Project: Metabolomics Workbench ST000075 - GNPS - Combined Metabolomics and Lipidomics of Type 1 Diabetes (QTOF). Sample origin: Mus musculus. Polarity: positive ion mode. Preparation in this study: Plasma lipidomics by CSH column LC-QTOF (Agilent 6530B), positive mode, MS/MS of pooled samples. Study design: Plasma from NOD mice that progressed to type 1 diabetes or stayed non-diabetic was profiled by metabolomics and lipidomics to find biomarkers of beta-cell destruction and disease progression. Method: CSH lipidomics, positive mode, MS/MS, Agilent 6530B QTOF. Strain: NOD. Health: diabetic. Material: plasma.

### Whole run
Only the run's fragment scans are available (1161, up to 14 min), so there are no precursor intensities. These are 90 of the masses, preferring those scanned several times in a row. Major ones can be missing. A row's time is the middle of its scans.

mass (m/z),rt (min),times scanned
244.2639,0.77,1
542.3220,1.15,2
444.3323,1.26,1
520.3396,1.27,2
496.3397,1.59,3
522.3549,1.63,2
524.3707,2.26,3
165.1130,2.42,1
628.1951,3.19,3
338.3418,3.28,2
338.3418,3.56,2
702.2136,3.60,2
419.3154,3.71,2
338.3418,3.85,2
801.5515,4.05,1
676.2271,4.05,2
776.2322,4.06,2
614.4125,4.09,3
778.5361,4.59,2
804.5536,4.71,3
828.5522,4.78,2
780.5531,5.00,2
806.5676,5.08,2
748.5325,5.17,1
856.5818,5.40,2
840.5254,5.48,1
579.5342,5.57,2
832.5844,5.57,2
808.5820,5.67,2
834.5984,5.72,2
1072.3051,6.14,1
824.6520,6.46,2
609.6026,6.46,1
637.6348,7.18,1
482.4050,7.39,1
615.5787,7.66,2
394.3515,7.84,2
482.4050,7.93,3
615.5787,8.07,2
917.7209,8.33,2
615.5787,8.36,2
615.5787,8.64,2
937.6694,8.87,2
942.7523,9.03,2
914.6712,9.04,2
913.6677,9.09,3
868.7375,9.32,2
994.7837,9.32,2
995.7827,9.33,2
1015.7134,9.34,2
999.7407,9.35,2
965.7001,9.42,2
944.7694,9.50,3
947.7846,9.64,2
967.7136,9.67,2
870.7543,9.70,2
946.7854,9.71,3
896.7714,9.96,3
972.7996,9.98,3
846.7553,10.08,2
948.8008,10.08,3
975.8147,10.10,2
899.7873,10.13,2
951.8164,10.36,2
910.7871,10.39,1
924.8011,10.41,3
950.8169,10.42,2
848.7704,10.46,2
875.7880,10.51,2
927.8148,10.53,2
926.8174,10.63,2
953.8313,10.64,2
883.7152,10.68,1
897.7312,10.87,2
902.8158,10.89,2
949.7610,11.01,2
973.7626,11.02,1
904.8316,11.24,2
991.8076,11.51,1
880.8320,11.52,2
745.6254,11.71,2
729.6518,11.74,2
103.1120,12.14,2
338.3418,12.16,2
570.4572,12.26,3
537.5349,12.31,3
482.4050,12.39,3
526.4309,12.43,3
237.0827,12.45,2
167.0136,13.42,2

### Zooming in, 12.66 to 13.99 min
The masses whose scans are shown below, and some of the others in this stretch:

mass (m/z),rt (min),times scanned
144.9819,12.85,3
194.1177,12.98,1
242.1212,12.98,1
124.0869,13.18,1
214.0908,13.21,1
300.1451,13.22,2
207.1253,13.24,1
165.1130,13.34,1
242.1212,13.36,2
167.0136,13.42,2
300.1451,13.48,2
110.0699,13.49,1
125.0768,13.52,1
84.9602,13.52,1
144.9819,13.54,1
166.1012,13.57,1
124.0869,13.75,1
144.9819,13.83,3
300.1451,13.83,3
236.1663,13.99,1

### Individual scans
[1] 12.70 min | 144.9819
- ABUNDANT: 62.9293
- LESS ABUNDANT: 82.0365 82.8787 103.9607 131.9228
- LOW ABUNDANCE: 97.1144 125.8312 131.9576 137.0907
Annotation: Reads as inorganic or metal-containing ion.

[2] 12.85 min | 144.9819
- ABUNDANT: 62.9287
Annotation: Reads as inorganic or metal-containing ion.

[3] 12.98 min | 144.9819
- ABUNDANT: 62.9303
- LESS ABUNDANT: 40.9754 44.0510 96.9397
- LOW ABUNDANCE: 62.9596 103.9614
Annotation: Reads as inorganic or metal-containing ion.

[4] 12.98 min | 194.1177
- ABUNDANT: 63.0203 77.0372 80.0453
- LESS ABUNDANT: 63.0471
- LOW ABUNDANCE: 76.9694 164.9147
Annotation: Composition C11H16NO2+; not identified further. Some main peaks are unassigned, so the spectrum may be mixed.

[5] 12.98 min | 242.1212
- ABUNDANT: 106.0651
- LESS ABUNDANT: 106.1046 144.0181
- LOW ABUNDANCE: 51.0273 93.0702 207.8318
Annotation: Likely formula C12H19NO2S ([M+H]+, ion C12H20NO2S+).
Peak formulas, by exact mass:
  93.0702 = C7H9+
  106.0651 = C7H8N+

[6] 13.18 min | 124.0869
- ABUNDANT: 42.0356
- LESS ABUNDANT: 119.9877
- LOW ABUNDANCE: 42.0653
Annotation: Likely formula C6H9N3 ([M+H]+, ion C6H10N3+). Some main peaks are unassigned, so the spectrum may be mixed.

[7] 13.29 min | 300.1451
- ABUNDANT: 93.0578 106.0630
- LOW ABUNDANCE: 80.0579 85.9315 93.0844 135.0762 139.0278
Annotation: Candidate ion formulas, none certain: C14H22NO6+, score 0.09.

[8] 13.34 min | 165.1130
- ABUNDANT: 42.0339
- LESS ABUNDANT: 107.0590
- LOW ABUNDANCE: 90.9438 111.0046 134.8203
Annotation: Ion formula probably C8H13N4+.
Peak formulas, by exact mass:
  42.0339 = C2H4N+
Possible structures for C8H12N4 [M+H]+ (probability):
  Azobisisobutyronitrile, CC(C)(C#N)N=NC(C)(C)C#N, p=0.34
  something else, p=0.66

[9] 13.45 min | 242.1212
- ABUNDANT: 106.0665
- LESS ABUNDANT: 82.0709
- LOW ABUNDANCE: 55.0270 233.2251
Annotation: Ion formula probably C12H20NO2S+.

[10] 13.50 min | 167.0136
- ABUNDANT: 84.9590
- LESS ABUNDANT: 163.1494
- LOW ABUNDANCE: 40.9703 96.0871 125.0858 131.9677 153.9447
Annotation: Reads as inorganic or metal-containing ion.

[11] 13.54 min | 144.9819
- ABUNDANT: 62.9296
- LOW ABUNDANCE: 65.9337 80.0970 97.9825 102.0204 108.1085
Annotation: Reads as inorganic or metal-containing ion.

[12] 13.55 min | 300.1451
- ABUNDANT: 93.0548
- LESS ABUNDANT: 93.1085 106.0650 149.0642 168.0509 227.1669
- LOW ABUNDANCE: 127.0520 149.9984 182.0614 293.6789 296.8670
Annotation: Small ions: 106.0650 C7H8N+, 93.0548 C3H9O3+. Candidate ion formulas, none certain: C14H22NO6+, score 0.19.

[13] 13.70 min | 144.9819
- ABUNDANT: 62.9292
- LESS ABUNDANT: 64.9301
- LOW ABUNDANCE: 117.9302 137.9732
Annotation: Reads as inorganic or metal-containing ion.

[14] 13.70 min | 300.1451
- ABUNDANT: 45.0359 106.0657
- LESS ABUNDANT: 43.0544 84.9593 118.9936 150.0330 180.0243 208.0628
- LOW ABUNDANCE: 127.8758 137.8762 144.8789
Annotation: Small ions: 106.0657 C7H8N+, 43.0544 C3H7+.

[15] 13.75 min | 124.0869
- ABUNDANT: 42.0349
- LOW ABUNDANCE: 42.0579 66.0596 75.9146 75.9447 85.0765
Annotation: Likely formula C6H9N3 ([M+H]+, ion C6H10N3+).

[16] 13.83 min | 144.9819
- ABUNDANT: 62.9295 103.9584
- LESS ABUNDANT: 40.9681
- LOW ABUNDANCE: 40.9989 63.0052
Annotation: Reads as inorganic or metal-containing ion. This scan alone may not settle the call.

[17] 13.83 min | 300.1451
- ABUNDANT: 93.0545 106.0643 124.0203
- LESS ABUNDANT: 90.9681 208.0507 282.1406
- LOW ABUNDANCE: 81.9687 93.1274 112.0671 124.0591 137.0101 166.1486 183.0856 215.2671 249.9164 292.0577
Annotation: Small ions: 106.0643 C7H8N+, 93.0545 C3H9O3+.

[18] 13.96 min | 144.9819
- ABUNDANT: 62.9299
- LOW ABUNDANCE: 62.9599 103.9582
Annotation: Reads as inorganic or metal-containing ion.

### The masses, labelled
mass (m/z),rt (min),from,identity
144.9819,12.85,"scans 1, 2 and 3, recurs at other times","probably an inorganic or metal-containing ion (perhaps background, or a peak's tail)"
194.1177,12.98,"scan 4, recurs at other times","probably C11H16NO2+ (the spectrum may be mixed) (perhaps background, or a peak's tail)"
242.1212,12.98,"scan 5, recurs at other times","probably C12H19NO2S [M+H]+ (perhaps background, or a peak's tail)"
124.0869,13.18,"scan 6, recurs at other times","probably C6H9N3 [M+H]+ (the spectrum may be mixed) (perhaps background, or a peak's tail)"
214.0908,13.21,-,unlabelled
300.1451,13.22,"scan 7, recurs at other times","unlabelled (perhaps background, or a peak's tail)"
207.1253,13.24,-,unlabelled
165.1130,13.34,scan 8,tentatively C8H13N4+
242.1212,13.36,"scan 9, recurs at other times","tentatively C12H20NO2S+ (perhaps background, or a peak's tail)"
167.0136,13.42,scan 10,probably an inorganic or metal-containing ion
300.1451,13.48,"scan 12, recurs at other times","unlabelled (perhaps background, or a peak's tail)"
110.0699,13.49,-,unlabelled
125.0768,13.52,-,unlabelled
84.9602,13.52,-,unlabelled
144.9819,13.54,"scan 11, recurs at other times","probably an inorganic or metal-containing ion (perhaps background, or a peak's tail)"
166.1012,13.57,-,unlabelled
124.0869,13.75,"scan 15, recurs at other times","probably C6H9N3 [M+H]+ (perhaps background, or a peak's tail)"
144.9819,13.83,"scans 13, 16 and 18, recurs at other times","probably an inorganic or metal-containing ion (perhaps background, or a peak's tail)"
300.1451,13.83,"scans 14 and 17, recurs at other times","unlabelled (perhaps background, or a peak's tail)"
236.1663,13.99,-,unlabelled